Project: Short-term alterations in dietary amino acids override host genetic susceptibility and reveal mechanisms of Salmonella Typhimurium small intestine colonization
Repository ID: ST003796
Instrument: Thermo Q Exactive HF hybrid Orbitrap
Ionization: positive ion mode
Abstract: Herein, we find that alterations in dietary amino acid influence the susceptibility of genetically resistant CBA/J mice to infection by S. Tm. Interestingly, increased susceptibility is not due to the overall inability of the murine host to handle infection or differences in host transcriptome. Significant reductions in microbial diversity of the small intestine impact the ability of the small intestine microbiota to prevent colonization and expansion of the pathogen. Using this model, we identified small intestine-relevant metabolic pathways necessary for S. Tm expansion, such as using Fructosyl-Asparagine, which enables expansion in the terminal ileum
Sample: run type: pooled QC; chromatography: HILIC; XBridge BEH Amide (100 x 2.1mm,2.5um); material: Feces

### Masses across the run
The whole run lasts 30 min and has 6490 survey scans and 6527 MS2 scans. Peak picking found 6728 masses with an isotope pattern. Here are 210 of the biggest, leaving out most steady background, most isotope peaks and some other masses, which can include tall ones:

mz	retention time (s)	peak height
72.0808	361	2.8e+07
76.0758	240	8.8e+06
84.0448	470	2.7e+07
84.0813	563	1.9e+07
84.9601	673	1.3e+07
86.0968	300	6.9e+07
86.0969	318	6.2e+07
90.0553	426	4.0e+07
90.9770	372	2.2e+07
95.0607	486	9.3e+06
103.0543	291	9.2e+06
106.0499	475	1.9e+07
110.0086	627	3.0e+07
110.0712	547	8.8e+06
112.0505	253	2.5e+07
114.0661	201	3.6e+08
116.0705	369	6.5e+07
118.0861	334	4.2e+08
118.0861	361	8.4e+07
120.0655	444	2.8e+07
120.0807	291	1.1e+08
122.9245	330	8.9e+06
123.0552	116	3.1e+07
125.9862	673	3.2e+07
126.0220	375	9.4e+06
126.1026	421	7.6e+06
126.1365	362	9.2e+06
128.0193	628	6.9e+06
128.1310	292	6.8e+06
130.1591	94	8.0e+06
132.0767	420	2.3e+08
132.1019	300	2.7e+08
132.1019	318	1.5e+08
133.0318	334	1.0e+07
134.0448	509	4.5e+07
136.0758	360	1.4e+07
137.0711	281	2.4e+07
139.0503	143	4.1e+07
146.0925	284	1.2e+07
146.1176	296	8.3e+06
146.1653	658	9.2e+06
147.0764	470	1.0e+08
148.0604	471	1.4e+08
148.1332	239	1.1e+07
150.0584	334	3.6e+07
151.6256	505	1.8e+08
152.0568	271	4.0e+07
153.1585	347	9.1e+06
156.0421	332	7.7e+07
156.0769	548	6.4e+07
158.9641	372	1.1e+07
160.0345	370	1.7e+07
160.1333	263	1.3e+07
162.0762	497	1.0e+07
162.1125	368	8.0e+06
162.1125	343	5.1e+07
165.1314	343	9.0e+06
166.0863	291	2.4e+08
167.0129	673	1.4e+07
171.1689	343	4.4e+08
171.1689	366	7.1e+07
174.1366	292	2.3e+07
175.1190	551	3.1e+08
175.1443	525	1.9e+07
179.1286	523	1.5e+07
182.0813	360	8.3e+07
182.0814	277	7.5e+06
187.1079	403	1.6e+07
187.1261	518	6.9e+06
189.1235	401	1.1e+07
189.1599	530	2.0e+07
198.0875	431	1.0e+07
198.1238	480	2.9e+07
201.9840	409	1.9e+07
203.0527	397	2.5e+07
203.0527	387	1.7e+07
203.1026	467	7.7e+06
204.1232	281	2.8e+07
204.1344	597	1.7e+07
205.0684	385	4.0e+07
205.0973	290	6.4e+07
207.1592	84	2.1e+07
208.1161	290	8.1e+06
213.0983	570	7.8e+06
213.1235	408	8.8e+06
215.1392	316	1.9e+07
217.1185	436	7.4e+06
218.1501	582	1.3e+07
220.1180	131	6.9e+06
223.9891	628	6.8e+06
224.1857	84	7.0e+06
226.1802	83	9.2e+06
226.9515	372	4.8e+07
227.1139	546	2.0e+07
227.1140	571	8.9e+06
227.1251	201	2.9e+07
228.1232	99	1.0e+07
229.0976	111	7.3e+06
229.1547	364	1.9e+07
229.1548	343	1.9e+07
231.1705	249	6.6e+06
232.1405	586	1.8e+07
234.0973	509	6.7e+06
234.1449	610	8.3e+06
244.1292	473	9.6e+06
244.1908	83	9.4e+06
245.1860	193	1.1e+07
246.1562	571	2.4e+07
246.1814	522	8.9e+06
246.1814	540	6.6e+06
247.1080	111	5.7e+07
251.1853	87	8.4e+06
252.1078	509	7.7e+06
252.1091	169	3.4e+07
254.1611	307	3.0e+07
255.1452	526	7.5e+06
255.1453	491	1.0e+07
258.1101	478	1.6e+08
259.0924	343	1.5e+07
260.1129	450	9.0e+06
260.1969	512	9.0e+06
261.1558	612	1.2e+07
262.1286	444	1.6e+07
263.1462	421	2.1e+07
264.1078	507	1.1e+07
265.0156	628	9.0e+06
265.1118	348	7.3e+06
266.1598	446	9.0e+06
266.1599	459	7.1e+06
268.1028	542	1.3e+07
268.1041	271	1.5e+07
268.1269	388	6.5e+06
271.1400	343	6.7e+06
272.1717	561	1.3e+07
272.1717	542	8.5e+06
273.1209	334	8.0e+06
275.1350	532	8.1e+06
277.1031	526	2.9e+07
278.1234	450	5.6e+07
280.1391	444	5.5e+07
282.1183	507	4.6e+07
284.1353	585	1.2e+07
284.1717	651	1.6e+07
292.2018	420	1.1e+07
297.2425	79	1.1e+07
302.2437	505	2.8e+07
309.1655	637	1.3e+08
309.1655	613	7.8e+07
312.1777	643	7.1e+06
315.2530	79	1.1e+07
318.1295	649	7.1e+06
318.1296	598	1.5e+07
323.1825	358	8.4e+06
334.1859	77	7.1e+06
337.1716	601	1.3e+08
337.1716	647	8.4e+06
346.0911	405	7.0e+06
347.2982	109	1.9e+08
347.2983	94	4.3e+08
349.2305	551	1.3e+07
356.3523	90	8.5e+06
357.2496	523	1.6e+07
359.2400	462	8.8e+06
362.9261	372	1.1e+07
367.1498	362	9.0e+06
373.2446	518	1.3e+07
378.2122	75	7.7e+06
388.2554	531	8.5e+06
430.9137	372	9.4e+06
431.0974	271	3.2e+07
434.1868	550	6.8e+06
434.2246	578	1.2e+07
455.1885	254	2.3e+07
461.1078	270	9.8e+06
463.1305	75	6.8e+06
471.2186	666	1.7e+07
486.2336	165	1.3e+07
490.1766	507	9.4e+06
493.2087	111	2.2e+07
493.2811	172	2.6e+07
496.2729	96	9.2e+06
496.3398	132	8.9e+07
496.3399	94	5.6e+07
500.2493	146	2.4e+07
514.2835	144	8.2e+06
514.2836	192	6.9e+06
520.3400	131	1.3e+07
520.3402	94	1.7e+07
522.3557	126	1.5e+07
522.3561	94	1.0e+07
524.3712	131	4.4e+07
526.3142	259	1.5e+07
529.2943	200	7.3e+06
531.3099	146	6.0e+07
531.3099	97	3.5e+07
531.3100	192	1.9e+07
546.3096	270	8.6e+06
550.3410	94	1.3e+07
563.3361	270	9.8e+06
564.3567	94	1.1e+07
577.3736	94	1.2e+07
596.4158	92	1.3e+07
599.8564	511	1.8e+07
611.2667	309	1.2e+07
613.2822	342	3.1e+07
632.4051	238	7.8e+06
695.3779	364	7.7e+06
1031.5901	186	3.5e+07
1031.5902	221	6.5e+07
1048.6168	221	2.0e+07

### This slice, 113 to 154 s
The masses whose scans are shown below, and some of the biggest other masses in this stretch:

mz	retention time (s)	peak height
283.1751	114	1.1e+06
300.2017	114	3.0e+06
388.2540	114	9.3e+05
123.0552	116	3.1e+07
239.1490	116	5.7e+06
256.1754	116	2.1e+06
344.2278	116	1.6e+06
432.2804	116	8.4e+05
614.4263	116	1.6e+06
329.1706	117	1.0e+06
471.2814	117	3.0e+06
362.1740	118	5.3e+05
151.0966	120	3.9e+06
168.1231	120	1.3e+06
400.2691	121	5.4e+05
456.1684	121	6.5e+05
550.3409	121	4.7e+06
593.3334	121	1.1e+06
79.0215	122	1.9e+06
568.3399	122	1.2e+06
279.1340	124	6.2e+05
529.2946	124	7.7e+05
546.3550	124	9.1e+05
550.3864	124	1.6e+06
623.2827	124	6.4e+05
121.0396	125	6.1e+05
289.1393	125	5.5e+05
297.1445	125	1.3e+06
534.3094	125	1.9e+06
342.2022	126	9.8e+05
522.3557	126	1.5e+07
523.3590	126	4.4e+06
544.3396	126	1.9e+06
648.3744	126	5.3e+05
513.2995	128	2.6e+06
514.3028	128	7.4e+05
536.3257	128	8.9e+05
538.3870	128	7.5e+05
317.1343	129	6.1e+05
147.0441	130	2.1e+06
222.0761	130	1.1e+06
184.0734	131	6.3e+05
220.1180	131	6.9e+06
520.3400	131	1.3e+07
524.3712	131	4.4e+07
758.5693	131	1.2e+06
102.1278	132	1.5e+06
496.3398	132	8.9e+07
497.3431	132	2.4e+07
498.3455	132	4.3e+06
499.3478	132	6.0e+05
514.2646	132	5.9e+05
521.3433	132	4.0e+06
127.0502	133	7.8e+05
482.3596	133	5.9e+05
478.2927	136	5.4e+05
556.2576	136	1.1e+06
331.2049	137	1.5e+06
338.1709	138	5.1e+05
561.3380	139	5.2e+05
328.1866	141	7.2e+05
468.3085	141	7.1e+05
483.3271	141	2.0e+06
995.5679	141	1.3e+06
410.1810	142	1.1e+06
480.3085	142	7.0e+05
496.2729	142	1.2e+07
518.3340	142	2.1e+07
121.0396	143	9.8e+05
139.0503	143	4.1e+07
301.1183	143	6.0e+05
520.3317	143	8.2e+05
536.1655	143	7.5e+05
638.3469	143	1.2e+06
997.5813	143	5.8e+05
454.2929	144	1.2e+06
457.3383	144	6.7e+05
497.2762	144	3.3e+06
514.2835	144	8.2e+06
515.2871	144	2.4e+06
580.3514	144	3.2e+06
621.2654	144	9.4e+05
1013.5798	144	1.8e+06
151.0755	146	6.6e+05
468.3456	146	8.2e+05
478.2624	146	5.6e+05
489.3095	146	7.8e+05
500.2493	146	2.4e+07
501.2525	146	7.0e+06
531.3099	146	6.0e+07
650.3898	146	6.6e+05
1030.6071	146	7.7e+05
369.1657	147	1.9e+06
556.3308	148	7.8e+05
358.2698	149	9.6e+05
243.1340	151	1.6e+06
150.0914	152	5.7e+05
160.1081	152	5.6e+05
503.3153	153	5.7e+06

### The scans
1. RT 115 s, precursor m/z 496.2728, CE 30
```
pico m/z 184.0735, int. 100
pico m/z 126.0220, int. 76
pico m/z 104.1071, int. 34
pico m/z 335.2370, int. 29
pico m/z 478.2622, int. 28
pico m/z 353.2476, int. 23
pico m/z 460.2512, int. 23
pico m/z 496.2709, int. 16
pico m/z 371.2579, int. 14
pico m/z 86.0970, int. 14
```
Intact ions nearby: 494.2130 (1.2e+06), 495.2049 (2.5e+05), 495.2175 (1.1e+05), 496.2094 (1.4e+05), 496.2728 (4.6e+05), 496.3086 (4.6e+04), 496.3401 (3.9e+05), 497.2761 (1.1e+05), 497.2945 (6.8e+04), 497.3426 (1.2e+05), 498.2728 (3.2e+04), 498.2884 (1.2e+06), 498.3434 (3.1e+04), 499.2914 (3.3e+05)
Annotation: [M+H]+ of C26H41NO6S; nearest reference C12CCC(C(C)CCC(=O)NCCS(=O)(=O)O)C1(C)C(O)CC1C2C=CC2CC(=O)CCC21C, or a close isomer.
Peaks:
  496.2709: precursor
  478.2622: C26H40NO5S+ (loss of H2O)
  460.2512: C26H38NO4S+ (loss of 2 H2O)
  353.2476: C24H33O2+
  335.2370: C24H31O+
  126.0220: C2H8NO3S+
  86.0970: C5H12N+

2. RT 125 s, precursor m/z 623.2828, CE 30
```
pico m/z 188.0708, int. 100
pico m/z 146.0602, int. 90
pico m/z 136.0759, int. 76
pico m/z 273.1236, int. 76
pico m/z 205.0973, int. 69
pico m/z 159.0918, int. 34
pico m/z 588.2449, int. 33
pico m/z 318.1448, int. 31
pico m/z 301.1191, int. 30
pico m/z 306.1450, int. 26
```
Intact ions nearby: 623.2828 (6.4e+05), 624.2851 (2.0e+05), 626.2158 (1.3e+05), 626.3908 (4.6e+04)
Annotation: Best ion formula, uncertain: C31H39N6O8+. (p = 0.76).
Peaks:
  588.2449: C31H34N5O7+ (loss of H2O + NH3)
  318.1448: C16H20N3O4+
  306.1450: C15H20N3O4+
  273.1236: C15H17N2O3+
  205.0973: C11H13N2O2+
  188.0708: C11H10NO2+
  159.0918: C10H11N2+
  146.0602: C9H8NO+
  136.0759: C8H10NO+

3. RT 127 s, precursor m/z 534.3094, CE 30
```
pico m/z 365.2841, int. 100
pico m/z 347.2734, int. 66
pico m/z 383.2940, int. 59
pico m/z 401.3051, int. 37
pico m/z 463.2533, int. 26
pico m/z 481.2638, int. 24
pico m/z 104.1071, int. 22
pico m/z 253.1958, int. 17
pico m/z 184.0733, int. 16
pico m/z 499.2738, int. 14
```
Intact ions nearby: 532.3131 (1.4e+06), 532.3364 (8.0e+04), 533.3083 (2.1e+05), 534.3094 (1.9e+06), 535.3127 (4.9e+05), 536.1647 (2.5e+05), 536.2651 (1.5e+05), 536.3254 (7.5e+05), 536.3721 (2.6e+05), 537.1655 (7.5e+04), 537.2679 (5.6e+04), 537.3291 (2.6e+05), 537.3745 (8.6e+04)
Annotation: Small ions: 104.1071 C5H14NO+. Possible markers: 104.1071 (choline). Formula: undetermined. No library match.

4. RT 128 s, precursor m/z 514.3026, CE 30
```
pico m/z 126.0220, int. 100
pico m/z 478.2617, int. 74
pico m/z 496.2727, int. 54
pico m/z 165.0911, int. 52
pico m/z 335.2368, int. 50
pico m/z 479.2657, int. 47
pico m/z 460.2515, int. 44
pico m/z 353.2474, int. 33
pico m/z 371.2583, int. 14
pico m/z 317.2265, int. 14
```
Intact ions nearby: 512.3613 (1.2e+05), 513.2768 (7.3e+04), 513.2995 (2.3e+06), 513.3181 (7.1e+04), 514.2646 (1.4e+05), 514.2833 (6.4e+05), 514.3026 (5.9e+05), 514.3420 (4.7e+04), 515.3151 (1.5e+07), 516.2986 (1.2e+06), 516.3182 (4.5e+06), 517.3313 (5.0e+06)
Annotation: C26H45N2O6S+; most likely C26H41NO6S as [M+NH4]+. No structure assigned. (p = 0.88) Class: Steroids and steroid derivatives. The selected precursor is its M+1 isotope peak. The spectrum may be mixed.

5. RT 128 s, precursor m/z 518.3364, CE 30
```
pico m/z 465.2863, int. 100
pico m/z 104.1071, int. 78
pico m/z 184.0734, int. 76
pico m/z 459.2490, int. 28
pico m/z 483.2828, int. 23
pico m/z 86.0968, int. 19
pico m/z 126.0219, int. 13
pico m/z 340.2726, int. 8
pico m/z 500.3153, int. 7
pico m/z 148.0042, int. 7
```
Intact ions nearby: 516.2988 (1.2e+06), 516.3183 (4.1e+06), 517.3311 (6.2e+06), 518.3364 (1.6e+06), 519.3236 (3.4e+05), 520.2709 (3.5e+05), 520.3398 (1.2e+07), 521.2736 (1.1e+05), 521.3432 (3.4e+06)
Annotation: Small ions: 104.1071 C5H14NO+, 86.0968 C5H12N+. Possible markers: 104.1071 (choline). Formula: undetermined. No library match.

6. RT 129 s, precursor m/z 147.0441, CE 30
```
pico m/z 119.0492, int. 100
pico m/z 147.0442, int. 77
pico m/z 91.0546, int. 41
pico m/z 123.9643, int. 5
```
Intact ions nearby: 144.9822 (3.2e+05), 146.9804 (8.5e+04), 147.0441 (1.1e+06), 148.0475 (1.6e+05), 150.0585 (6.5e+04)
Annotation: The ion is C9H7O2+. Possibly formed in the source. (p = 1.00).
Peaks:
  147.0442: precursor
  119.0492: C8H7O+ (loss of CO)
  91.0546: C7H7+ (loss of C2O2)

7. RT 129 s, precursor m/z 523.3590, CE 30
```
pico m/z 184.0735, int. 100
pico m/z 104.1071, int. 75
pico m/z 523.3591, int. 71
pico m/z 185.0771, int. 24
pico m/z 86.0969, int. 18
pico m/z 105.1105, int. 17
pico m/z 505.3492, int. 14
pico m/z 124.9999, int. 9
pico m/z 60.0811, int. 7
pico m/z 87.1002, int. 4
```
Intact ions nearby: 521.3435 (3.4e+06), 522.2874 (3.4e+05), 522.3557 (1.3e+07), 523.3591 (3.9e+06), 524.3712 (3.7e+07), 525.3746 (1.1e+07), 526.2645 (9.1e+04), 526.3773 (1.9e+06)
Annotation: The ion is C26H53NO7P+. The selected precursor is its M+1 isotope peak. (p = 0.98)

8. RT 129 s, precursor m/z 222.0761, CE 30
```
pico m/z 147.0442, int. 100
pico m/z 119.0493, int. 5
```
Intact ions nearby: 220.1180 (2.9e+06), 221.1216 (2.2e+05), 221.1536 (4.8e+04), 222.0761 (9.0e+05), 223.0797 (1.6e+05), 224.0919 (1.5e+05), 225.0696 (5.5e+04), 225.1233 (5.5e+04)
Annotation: The ion is C11H12NO4+. (p = 0.99).
Peaks:
  147.0442: C9H7O2+ (loss of C2H5NO2)
  119.0493: C8H7O+

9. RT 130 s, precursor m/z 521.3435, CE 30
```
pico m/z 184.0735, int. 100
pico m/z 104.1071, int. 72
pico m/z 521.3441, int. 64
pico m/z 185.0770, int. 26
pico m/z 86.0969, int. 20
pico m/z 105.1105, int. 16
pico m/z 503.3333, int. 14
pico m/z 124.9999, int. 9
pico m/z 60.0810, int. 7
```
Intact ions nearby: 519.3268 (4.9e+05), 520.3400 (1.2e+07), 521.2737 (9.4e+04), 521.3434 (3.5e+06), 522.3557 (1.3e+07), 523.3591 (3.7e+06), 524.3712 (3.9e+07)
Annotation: Likely the lipid LPC 18:2 (C26H50NO7P, [M+H]+). The selected precursor is its M+1 isotope peak. (p = 0.83)

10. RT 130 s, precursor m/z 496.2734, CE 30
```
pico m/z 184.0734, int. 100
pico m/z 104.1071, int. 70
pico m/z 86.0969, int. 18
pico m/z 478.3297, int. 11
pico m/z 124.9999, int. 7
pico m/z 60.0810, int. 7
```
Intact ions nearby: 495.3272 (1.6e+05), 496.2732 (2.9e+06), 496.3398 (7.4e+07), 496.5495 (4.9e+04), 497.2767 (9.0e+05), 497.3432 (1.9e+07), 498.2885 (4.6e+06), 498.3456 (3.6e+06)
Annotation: Tentative formulas, best first: C26H42NO6S+ 0.57. The first would be C26H41NO6S as [M+H]+. If C26H42NO6S+: fragment formulas: 104.1071 C5H14NO+, 86.0969 C5H12N+, 60.0810 C3H10N+. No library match. The spectrum may be mixed.

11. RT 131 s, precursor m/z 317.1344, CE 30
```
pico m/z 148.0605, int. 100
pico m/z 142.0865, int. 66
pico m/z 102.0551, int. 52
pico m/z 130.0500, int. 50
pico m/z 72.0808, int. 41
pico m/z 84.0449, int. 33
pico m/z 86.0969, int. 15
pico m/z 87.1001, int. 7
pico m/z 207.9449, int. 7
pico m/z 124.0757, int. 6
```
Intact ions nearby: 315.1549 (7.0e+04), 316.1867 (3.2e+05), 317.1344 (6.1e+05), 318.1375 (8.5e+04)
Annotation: C13H21N2O7+; most likely C13H20N2O7 as [M+H]+. No structure assigned. (p = 0.97).
Peaks:
  148.0605: C5H10NO4+
  142.0865: C7H12NO2+
  130.0500: C5H8NO3+
  124.0757: C7H10NO+
  102.0551: C4H8NO2+
  86.0969: C5H12N+
  84.0449: C4H6NO+
  72.0808: C4H10N+
Ranked candidates for C13H20N2O7 [M+H]+:
  CC(=O)C(=O)NC(C(=O)NC(CCC(=O)O)C(=O)O)C(C)C (in silico): 0.12
  something else: 0.88

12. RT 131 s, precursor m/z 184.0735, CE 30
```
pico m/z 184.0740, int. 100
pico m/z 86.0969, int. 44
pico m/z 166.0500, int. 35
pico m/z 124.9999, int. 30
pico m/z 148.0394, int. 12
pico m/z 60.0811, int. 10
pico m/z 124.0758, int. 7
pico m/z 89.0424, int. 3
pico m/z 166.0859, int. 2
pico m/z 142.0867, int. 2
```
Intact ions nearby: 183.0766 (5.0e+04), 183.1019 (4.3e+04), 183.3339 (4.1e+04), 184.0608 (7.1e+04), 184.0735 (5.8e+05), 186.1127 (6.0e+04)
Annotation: The ion is C5H15NO4P+. (p = 0.99).
Peaks:
  184.0740: precursor
  124.9999: C2H6O4P+ (loss of C3H9N)
  86.0969: C5H12N+ (loss of H3PO4)
  60.0811: C3H10N+

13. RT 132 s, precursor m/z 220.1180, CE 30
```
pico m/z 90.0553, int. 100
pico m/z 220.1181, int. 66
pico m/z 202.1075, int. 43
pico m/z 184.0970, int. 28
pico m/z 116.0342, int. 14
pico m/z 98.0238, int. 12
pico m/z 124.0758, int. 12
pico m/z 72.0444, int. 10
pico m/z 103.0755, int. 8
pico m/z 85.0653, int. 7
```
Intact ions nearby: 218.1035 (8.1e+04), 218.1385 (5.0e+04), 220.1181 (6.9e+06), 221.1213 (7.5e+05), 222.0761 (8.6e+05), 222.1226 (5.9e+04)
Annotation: Neutral formula C9H17NO5 ([M+H]+); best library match pantothenic acid, SMILES CC(C)(CO)C(O)C(=O)NCCC(=O)O.
Peaks:
  220.1181: precursor
  202.1075: C9H16NO4+ (loss of H2O)
  184.0970: C9H14NO3+ (loss of 2 H2O)
  124.0758: C7H10NO+
  116.0342: C4H6NO3+ from *C(=O)NCCC(=O)O
  103.0755: C5H11O2+ from *C(O)C(C)(C)CO
  98.0238: C4H4NO2+
  90.0553: C3H8NO2+
  85.0653: C5H9O+
  72.0444: C3H6NO+

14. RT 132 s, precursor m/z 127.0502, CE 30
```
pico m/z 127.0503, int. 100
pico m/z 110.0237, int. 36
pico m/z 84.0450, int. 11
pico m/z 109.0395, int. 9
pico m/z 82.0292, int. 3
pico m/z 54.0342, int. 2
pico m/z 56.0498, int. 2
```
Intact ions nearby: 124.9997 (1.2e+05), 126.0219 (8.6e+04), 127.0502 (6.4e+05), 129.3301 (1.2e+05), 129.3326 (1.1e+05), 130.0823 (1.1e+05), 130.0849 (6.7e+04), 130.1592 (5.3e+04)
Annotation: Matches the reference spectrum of Thymine. Formula C5H6N2O2, ion [M+H]+, structure Cc1cnc(O)nc1O. Stereochemistry is not determined.
Peaks:
  127.0503: precursor
  110.0237: C5H4NO2+ (loss of NH3)
  109.0395: C5H5N2O+ (loss of H2O)
  84.0450: C4H6NO+ (loss of HNCO)
  82.0292: C4H4NO+ (loss of CH3NO)
  56.0498: C3H6N+ (loss of C2HNO2)
  54.0342: C3H4N+ (loss of C2H3NO2)

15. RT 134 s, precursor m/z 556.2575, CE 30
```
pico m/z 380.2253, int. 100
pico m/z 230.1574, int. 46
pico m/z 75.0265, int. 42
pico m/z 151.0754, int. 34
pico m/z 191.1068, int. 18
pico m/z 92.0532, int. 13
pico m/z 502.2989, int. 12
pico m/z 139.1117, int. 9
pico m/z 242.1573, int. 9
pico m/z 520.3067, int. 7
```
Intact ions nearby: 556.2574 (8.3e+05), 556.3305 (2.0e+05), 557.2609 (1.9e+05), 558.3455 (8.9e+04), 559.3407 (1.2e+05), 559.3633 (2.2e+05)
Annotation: C27H42NO9S+; most likely C27H41NO9S as [M+H]+. No structure assigned. (p = 0.83).
Peaks:
  380.2253: C21H34NO3S+
  242.1573: C13H24NOS+
  230.1574: C12H24NOS+
  191.1068: C12H15O2+
  151.0754: C9H11O2+
  139.1117: C9H15O+
  92.0532: C3H10NS+
  75.0265: C3H7S+
Ranked candidates for C27H41NO9S [M+H]+:
  CSCCNC(=O)C(C)CCCC1(C)CCc2cc(OC3OC(C(=O)O)C(O)C(O)C3O)c(C)c(C)c2O1 (in silico): 0.16
  something else: 0.84

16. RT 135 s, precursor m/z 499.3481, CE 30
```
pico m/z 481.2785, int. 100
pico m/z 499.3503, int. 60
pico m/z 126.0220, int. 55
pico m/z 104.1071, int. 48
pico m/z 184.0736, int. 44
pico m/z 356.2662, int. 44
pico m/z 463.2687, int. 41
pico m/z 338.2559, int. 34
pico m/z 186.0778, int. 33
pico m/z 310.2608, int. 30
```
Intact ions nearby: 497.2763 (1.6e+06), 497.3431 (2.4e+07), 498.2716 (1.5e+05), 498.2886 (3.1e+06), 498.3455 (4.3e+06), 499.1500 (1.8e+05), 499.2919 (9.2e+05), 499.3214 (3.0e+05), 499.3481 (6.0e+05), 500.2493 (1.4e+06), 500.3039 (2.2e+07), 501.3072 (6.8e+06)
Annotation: Small ions: 104.1071 C5H14NO+. Possible markers: 104.1071 (choline). Formula: undetermined. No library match. The spectrum may be mixed.

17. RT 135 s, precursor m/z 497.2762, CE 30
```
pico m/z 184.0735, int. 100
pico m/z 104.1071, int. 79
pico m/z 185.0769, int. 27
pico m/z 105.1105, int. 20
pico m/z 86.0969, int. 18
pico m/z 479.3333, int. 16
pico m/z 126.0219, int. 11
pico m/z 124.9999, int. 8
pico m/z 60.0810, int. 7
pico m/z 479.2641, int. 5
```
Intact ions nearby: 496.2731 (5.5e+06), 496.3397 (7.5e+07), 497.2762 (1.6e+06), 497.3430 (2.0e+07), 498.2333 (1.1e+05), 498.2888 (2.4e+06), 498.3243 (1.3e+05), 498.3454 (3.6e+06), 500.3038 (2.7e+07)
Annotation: Small ions: 104.1071 C5H14NO+, 86.0969 C5H12N+, 60.0810 C3H10N+. Possible markers: 104.1071 (choline). Formula: undetermined. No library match. The spectrum may be mixed.

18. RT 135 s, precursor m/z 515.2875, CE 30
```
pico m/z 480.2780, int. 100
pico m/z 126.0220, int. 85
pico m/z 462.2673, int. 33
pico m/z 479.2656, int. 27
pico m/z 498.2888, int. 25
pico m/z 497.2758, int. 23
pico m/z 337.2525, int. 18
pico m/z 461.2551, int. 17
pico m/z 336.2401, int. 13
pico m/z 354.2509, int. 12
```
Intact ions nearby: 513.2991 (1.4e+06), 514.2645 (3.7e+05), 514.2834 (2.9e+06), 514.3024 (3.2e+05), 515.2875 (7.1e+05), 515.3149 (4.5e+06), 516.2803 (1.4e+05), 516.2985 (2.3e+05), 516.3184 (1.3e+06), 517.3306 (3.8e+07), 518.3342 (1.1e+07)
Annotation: The ion is C26H44NO7S+. The selected precursor is its M+1 isotope peak. The spectrum may be mixed.

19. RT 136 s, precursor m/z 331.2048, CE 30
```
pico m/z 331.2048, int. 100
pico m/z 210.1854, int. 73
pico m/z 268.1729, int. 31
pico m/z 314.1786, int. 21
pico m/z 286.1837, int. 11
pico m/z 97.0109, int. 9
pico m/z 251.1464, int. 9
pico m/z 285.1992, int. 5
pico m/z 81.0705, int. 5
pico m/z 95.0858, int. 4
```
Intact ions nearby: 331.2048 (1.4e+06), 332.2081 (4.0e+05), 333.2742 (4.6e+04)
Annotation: The ion is C16H31N2O3S+. (p = 0.96).
Peaks:
  331.2048: precursor
  314.1786: C16H28NO3S+ (loss of NH3)
  286.1837: C15H28NO2S+ (loss of CH3NO)
  285.1992: C15H29N2OS+ (loss of CH2O2)
  268.1729: C15H26NOS+ (loss of CH5NO2)
  251.1464: C15H23OS+
  210.1854: C13H24NO+
  97.0109: C5H5S+
  95.0858: C7H11+
  81.0705: C6H9+

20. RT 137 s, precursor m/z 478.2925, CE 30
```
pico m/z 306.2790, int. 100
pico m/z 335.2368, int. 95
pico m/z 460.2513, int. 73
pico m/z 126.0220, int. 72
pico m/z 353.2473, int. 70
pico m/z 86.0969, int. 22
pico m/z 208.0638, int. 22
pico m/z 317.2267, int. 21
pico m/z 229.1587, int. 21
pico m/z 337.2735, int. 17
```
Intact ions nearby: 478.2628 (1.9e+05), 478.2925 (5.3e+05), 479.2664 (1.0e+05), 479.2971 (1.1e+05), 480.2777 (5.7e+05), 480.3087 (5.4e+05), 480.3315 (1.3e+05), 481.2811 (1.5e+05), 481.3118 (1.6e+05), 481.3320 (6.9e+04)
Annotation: Best ion formula, uncertain: C23H45NO7P+. This spectrum alone may not be enough to confirm it. (p = 0.65).
Peaks:
  337.2735: C21H37O3+
  306.2790: C20H36NO+
  229.1587: C16H21O+
  86.0969: C5H12N+

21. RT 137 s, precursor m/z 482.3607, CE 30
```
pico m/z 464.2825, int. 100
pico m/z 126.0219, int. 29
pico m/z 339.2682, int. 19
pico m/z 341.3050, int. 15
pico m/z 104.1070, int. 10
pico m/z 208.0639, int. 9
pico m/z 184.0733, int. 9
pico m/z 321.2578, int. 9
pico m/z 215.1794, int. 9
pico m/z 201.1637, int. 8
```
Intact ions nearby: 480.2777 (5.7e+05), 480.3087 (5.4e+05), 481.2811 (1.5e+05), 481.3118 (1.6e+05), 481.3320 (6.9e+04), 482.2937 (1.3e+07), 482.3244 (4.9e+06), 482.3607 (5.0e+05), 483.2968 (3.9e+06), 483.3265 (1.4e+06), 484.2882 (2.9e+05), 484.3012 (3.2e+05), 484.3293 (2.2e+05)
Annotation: Best ion formula, uncertain: C24H53NO6P+. This spectrum alone may not be enough to confirm it. Much of the strong signal is not assigned to this ion. The spectrum may be mixed.

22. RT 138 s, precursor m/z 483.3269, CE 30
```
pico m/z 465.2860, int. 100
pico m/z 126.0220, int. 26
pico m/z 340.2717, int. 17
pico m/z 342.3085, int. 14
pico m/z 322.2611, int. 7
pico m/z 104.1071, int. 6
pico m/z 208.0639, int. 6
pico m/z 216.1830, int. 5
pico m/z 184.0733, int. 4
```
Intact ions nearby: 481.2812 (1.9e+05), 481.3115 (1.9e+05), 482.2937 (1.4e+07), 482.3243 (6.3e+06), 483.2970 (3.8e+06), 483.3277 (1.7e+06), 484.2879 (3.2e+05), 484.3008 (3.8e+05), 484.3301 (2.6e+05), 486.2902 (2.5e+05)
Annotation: Small ions: 104.1071 C5H14NO+. Formula: undetermined. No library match. The spectrum may be mixed.

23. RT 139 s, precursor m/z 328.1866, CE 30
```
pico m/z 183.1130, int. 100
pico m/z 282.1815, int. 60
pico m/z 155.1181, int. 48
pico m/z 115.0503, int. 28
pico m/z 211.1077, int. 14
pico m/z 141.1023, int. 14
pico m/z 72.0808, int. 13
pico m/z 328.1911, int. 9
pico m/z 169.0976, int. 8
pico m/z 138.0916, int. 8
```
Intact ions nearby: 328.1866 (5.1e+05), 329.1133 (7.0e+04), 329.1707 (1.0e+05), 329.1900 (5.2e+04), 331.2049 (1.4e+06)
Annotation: Best ion formula, uncertain: C15H26N3O5+. (p = 0.77).
Peaks:
  282.1815: C14H24N3O3+ (loss of CH2O2)
  211.1077: C10H15N2O3+
  183.1130: C9H15N2O2+
  169.0976: C8H13N2O2+
  155.1181: C8H15N2O+
  141.1023: C7H13N2O+
  138.0916: C8H12NO+
  115.0503: C4H7N2O2+
  72.0808: C4H10N+

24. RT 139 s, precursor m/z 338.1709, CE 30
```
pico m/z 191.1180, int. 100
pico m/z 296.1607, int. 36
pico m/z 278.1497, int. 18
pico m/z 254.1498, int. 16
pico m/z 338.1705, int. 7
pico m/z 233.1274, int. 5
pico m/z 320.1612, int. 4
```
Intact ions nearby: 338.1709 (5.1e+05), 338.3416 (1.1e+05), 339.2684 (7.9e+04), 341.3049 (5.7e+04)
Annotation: The ion is C16H24N3O5+. (p = 0.94).
Peaks:
  338.1705: precursor
  320.1612: C16H22N3O4+ (loss of H2O)
  296.1607: C14H22N3O4+ (loss of C2H2O)
  278.1497: C14H20N3O3+ (loss of C2H4O2)
  254.1498: C12H20N3O3+ (loss of C4H4O2)
  191.1180: C11H15N2O+

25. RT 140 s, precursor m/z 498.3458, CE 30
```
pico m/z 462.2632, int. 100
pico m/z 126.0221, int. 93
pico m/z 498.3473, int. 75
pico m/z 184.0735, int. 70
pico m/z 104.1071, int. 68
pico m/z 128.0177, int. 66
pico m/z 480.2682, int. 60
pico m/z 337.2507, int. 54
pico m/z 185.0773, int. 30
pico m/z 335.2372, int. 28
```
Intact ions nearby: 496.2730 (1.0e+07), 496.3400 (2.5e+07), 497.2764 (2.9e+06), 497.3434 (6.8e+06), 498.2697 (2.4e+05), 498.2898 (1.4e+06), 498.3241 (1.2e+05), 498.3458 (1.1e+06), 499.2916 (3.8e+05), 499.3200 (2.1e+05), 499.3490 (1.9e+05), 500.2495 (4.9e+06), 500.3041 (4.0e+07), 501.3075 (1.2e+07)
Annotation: Best ion formula, uncertain: C24H51NO7P+. The selected precursor is its M+2 isotope peak. The spectrum may be mixed.

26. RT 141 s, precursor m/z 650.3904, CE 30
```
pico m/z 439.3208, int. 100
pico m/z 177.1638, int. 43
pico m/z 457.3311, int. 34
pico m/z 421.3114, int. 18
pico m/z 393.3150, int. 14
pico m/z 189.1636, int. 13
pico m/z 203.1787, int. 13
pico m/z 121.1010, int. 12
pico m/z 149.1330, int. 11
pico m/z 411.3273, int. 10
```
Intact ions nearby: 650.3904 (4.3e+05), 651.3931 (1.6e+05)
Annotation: C35H56NO10+; most likely C35H52O10 as [M+NH4]+. No structure assigned. (p = 0.88).
Peaks:
  457.3311: C29H45O4+
  439.3208: C29H43O3+
  421.3114: C29H41O2+
  411.3273: C28H43O2+
  393.3150: C28H41O+
  203.1787: C15H23+
  189.1636: C14H21+
  177.1638: C13H21+
  149.1330: C11H17+
  121.1010: C9H13+

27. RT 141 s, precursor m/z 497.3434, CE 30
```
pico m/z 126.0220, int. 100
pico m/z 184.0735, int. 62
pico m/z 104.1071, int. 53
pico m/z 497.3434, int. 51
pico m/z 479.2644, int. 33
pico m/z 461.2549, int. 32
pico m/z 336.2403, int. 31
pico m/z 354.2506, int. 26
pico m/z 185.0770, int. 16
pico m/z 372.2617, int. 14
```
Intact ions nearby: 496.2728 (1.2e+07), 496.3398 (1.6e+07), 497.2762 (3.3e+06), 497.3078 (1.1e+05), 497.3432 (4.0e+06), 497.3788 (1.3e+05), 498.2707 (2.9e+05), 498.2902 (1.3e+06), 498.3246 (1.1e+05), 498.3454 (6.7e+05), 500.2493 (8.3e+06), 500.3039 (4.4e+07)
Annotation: The ion is C24H51NO7P+. The selected precursor is its M+1 isotope peak.

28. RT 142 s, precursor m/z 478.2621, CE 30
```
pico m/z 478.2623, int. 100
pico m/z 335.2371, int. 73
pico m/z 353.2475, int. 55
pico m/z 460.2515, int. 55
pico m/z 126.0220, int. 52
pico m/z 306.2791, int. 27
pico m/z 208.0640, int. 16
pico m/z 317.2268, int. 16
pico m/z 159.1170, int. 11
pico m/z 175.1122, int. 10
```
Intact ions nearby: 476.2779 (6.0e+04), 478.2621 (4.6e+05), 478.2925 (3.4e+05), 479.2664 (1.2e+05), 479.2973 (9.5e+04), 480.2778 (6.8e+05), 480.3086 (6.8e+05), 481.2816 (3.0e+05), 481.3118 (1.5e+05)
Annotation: The ion is C26H40NO5S+. Possibly formed in the source. (p = 0.98).
Peaks:
  478.2623: precursor
  460.2515: C26H38NO4S+ (loss of H2O)
  353.2475: C24H33O2+
  335.2371: C24H31O+
  317.2268: C24H29+
  306.2791: C20H36NO+
  208.0640: C7H14NO4S+
  175.1122: C12H15O+
  159.1170: C12H15+
  126.0220: C2H8NO3S+

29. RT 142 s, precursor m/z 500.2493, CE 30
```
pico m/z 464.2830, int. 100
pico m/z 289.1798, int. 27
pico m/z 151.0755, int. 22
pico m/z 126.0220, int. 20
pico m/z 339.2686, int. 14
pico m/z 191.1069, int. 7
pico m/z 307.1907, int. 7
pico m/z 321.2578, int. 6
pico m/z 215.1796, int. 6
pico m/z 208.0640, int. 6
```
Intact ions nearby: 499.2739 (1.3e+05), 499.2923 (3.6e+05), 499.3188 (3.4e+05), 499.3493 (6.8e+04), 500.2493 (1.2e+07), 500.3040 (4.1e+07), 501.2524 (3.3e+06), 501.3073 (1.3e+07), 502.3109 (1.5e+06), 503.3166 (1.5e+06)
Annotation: The ion is C24H38NO10+. A better scan would help confirm this. Much of the strong signal is not assigned to this ion. The spectrum may be mixed.

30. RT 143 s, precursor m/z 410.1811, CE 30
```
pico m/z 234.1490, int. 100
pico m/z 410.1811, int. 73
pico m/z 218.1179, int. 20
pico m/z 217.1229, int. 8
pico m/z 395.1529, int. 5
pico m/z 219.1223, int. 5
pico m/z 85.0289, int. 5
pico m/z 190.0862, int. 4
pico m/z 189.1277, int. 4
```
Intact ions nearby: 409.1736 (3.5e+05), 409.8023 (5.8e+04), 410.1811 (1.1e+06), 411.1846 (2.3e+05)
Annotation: C20H28NO8+; most likely C20H27NO8 as [M+H]+. No structure assigned. (p = 0.72).
Peaks:
  410.1811: precursor
  234.1490: C14H20NO2+
  218.1179: C13H16NO2+
  217.1229: C14H17O2+
  190.0862: C11H12NO2+
  189.1277: C13H17O+
  85.0289: C4H5O2+

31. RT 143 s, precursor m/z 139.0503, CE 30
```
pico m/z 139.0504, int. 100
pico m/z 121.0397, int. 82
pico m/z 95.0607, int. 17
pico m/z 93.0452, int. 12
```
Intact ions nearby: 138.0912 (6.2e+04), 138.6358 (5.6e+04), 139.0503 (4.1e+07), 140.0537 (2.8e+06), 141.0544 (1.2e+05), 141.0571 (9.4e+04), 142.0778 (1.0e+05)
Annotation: [M+H]+, C6H6N2O2, O=C(O)C=Cc1c[nH]cn1, Urocanic acid [level 2].
Peaks:
  139.0504: precursor
  121.0397: C6H5N2O+ (loss of H2O)
  95.0607: C5H7N2+ (loss of CO2)
  93.0452: C5H5N2+ (loss of CH2O2)

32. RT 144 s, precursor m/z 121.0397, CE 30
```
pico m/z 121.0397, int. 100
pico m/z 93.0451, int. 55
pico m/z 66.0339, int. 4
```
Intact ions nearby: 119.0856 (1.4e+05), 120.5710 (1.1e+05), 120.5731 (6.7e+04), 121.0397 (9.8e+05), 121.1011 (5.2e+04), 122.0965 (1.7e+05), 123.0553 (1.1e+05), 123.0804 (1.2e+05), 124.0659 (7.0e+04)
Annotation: Elutes with scan 31, and together they fit one molecule, C6H6N2O2, as [M+H]+ there and [M+H-H2O]+ here. That would make the ion C6H5N2O+.
Peaks:
  121.0397: precursor
  93.0451: C5H5N2+ (loss of CO)
  66.0339: C4H4N+ (loss of C2HNO)

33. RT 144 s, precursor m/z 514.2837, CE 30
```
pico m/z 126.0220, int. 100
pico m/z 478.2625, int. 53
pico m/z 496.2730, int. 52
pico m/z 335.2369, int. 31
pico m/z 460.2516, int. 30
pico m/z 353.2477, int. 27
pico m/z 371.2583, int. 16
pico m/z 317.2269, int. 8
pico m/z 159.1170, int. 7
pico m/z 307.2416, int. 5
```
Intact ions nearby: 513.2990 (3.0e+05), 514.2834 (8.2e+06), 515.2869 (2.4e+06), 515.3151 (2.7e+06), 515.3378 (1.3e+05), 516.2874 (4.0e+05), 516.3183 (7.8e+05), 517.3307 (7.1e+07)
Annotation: The ion is C26H44NO7S+. (p = 1.00).
Peaks:
  496.2730: C26H42NO6S+ (loss of H2O)
  478.2625: C26H40NO5S+ (loss of 2 H2O)
  460.2516: C26H38NO4S+ (loss of 3 H2O)
  371.2583: C24H35O3+
  353.2477: C24H33O2+
  335.2369: C24H31O+
  317.2269: C24H29+
  307.2416: C23H31+
  159.1170: C12H15+
  126.0220: C2H8NO3S+

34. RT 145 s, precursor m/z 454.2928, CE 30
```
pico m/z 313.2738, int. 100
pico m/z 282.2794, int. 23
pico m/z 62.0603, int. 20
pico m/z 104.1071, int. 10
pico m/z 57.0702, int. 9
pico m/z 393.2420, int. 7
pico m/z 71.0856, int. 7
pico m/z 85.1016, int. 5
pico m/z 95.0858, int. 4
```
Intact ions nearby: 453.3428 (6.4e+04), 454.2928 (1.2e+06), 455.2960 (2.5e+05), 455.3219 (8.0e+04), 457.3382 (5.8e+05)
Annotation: Lipid: LPE 16:0 (C21H44NO7P, [M+H]+). The spectrum gives chain length, not branching or attachment site.
Peaks:
  313.2738: C19H37O3+
  282.2794: C18H36NO+
  95.0858: C7H11+
  85.1016: C6H13+
  71.0856: C5H11+
  62.0603: C2H8NO+
  57.0702: C4H9+

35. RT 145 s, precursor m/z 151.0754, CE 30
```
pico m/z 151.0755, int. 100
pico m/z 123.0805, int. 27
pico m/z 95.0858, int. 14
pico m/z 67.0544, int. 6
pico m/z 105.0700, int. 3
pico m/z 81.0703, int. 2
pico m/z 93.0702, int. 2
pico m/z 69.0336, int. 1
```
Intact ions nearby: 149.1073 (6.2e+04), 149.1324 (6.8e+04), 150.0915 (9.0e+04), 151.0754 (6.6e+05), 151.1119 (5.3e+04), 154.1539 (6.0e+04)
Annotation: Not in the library, but it fragments like 4-Methylcatechol (Cc1ccc(O)c(O)c1) offset by +26.0157 = +C2H2. Ion C9H11O2+, neutral C9H10O2. Probably C2H2 more (two carbons and a double bond); the site is not known. Treat the relationship as a lead only.
Peaks:
  151.0755: precursor
  123.0805: C8H11O+ (loss of CO)
  105.0700: C8H9+ (loss of CH2O2)
  95.0858: C7H11+ (loss of C2O2)
  93.0702: C7H9+ (loss of C2H2O2)
  81.0703: C6H9+ (loss of C3H2O2)
  69.0336: C4H5O+ (loss of C5H6O)
  67.0544: C5H7+ (loss of C4H4O2)

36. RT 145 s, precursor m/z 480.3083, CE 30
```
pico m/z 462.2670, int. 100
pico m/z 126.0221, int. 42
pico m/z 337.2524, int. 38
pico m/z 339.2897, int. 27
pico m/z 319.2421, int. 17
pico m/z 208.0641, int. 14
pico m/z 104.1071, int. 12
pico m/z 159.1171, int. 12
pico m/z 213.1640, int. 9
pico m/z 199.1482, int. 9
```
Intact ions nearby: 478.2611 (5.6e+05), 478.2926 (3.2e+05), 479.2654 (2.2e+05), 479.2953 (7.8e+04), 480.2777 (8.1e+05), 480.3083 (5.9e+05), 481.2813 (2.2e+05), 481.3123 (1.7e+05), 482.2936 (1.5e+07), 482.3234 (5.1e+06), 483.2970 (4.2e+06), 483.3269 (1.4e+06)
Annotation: The ion is C23H47NO7P+. (p = 0.98) The spectrum may be mixed.
Peaks:
  339.2897: C21H39O3+
  213.1640: C16H21+
  199.1482: C15H19+
  159.1171: C12H15+
  104.1071: C5H14NO+

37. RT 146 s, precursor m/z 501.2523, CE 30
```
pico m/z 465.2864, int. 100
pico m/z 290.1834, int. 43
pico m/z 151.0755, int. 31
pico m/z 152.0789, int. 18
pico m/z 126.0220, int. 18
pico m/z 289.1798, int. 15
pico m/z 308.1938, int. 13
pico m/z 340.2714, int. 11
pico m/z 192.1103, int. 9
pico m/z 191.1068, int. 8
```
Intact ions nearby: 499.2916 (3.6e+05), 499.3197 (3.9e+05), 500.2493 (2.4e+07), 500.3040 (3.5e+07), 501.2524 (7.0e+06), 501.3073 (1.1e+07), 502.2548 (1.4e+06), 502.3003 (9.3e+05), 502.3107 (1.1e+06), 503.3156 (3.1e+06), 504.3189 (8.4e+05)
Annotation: The ion is C24H38NO10+. The selected precursor is its M+1 isotope peak. The spectrum may be mixed.

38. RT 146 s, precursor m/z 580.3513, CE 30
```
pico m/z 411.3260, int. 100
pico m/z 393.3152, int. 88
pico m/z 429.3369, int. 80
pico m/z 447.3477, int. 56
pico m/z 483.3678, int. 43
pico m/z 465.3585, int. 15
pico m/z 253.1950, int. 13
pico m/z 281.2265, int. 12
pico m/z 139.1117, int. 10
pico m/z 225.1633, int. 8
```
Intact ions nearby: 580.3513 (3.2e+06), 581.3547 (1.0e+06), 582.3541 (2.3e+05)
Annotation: C28H54NO9S+; most likely C28H50O9S as [M+NH4]+. No structure assigned.

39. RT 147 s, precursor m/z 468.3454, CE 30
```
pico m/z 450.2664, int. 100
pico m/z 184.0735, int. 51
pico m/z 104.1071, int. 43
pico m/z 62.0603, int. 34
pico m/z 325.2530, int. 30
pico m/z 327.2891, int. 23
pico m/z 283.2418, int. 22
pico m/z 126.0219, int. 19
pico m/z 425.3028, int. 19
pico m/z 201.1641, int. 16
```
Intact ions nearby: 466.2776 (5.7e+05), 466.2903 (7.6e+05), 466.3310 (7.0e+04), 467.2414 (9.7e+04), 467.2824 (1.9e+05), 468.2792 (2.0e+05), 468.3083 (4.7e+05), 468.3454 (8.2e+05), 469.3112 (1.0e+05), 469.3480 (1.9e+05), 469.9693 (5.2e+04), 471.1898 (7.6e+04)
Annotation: Best ion formula, uncertain: C23H51NO6P+. This spectrum alone may not be enough to confirm it. (p = 0.78).
Peaks:
  425.3028: C21H46O6P+ (loss of C2H5N)
  327.2891: C20H39O3+
  201.1641: C15H21+
  184.0735: C5H15NO4P+
  104.1071: C5H14NO+
  62.0603: C2H8NO+

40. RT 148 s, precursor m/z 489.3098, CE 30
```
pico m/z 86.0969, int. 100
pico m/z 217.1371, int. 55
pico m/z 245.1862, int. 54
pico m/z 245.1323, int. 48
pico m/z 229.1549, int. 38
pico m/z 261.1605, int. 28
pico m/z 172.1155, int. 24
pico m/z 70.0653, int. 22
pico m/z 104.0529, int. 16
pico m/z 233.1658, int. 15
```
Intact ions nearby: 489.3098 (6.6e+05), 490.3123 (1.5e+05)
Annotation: Small ions: 86.0969 C5H12N+, 70.0653 C4H8N+. Possible markers: 86.0969 (leucine or isoleucine immonium), 70.0653 (proline immonium). Formula: undetermined. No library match.

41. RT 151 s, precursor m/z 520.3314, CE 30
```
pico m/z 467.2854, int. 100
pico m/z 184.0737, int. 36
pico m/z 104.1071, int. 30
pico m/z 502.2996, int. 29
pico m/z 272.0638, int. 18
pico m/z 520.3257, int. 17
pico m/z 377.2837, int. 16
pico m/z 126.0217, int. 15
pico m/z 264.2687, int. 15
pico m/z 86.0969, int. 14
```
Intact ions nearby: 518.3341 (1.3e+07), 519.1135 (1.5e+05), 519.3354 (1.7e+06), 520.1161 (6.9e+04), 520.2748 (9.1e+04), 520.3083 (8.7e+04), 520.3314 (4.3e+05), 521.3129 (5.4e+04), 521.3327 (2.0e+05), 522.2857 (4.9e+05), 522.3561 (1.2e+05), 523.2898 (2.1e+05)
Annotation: Small ions: 104.1071 C5H14NO+, 86.0969 C5H12N+. Possible markers: 104.1071 (choline). Formula: undetermined. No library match.

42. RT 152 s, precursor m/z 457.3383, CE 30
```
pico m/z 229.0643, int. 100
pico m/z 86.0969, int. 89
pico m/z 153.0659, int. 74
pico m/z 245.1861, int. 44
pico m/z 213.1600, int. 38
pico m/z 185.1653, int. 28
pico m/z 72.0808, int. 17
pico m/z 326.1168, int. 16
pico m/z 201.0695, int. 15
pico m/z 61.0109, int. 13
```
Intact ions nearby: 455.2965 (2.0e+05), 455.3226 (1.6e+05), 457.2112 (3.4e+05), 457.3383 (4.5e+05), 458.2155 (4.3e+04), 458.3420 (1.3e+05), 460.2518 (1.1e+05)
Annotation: C23H45N4O5+; most likely C23H44N4O5 as [M+H]+. No structure assigned. (p = 0.98).
Peaks:
  245.1861: C12H25N2O3+
  213.1600: C11H21N2O2+
  201.0695: C16H9+
  185.1653: C10H21N2O+
  153.0659: C7H9N2O2+
  86.0969: C5H12N+
  72.0808: C4H10N+

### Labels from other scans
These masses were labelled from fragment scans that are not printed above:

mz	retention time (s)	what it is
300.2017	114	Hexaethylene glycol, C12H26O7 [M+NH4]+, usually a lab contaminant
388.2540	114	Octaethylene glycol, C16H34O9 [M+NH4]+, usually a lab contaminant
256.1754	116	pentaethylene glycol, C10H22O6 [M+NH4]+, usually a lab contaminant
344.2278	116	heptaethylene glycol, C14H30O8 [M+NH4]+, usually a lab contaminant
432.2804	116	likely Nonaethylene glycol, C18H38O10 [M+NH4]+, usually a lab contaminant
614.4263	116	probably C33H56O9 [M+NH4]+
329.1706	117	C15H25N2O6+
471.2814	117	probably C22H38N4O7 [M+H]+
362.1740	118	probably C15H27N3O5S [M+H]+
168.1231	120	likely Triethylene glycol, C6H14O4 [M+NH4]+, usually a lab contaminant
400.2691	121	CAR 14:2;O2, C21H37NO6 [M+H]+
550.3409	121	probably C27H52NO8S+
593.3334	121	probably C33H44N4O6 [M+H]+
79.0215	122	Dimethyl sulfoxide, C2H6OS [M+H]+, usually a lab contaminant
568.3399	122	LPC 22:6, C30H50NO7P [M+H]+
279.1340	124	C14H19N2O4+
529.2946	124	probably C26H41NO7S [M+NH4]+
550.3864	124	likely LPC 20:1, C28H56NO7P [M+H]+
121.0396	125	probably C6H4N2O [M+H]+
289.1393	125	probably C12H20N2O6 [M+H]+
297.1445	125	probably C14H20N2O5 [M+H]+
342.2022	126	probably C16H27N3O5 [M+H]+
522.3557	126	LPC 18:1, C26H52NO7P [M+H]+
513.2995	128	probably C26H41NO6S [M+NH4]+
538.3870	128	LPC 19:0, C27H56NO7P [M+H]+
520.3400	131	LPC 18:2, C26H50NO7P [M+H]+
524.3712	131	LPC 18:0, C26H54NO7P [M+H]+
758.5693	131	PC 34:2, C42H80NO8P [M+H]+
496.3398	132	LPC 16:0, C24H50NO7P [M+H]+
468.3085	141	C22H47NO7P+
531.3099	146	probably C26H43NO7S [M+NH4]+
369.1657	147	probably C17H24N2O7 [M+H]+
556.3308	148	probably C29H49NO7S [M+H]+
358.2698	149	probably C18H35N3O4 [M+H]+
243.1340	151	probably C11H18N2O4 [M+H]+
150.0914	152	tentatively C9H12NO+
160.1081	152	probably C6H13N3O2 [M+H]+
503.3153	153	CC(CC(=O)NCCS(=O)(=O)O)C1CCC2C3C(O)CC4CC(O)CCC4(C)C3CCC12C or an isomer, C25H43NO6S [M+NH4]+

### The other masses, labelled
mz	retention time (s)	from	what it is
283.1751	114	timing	probably [M+H]+ of the molecule that gives 300.2017 (Hexaethylene glycol), usually a lab contaminant
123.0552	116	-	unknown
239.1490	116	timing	probably [M+H]+ of the molecule that gives 256.1754 (pentaethylene glycol), usually a lab contaminant
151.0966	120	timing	probably [M+H]+ of the molecule that gives 168.1231 (likely Triethylene glycol), usually a lab contaminant
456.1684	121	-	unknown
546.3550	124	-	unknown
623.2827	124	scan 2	tentatively C31H39N6O8+
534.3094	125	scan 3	unknown
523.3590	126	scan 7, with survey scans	probably an isotope peak of 522.3557
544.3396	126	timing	probably [M+Na]+ of the molecule that gives 522.3557 (LPC 18:1)
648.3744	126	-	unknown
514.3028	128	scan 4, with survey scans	probably an isotope peak of 513.2995
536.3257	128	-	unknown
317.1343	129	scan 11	probably C13H20N2O7 [M+H]+
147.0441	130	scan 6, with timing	C9H7O2+, probably an in-source fragment of the molecule that gives 222.0761 (C11H12NO4+)
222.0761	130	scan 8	C11H12NO4+
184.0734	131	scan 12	C5H15NO4P+
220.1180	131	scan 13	putatively pantothenic acid, C9H17NO5 [M+H]+
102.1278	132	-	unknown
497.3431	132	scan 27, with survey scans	probably an isotope peak of 496.3398
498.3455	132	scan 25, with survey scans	probably an isotope peak of 496.3398
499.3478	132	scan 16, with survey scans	probably an isotope peak of 496.3398
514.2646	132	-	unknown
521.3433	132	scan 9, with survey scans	probably an isotope peak of 520.3400
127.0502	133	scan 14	putatively Thymine, C5H6N2O2 [M+H]+
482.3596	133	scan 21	tentatively C24H53NO6P+ (the spectrum may be mixed)
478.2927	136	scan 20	tentatively C23H45NO7P+
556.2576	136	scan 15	probably C27H41NO9S [M+H]+
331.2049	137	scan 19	C16H31N2O3S+
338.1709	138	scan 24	C16H24N3O5+
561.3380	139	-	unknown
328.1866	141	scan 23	tentatively C15H26N3O5+
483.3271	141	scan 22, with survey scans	probably an isotope peak of 482.3240
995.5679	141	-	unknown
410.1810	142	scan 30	probably C20H27NO8 [M+H]+
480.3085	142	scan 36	C23H47NO7P+ (the spectrum may be mixed)
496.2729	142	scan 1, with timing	tentatively CC(CCC(=O)NCCS(=O)(=O)O)C1CCC2C3C=CC4CC(=O)CCC4(C)C3CC(O)C12C or an isomer, C26H41NO6S [M+H]+, though it may just be [M+H-H2O]+ of the molecule that gives 531.3099 (C26H43NO7S)
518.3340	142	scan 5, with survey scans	probably an isotope peak of 517.3307
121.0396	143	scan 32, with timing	probably [M+H-H2O]+ of the molecule that gives 139.0503 (putatively Urocanic acid)
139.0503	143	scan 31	putatively Urocanic acid, C6H6N2O2 [M+H]+
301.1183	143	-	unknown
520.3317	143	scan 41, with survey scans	probably an isotope peak of 517.3307
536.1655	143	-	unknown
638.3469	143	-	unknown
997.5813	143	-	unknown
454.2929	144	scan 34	LPE 16:0, C21H44NO7P [M+H]+
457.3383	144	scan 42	probably C23H44N4O5 [M+H]+
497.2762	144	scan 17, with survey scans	probably an isotope peak of 496.2729
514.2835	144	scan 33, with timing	probably [M+H]+ of the molecule that gives 531.3099 (C26H43NO7S)
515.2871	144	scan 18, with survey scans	probably an isotope peak of 514.2835
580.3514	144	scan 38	probably C28H50O9S [M+NH4]+
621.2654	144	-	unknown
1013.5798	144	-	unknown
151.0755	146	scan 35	C9H11O2+
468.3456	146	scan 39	tentatively C23H51NO6P+
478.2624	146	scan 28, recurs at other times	C26H40NO5S+ (perhaps background, or a peak's tail)
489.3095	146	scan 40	unknown
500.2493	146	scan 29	probably C24H38NO10+ (the spectrum may be mixed)
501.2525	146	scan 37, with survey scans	probably an isotope peak of 500.2493
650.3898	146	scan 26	probably C35H52O10 [M+NH4]+
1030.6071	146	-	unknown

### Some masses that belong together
- At 114 s, 2 masses probably come from one molecule, Hexaethylene glycol (C12H26O7), usually a lab contaminant: 300.2017 [M+NH4]+ and 283.1751 [M+H]+.
- At 116 s, 2 masses probably come from one molecule, pentaethylene glycol (C10H22O6), usually a lab contaminant: 256.1754 [M+NH4]+ and 239.1490 [M+H]+.
- At 120 s, 2 masses probably come from one molecule, likely Triethylene glycol (C6H14O4), usually a lab contaminant: 168.1231 [M+NH4]+ and 151.0966 [M+H]+.
- At 126 s, 2 masses probably come from one molecule, LPC 18:1 (C26H52NO7P): 522.3557 [M+H]+ and 544.3396 [M+Na]+.
- At 143 s, 2 masses probably come from one molecule, putatively Urocanic acid (C6H6N2O2): 139.0503 [M+H]+ and 121.0396 [M+H-H2O]+.
- At 146 s, 2 masses probably come from one molecule, C26H43NO7S: 531.3099 [M+NH4]+ and 514.2835 [M+H]+.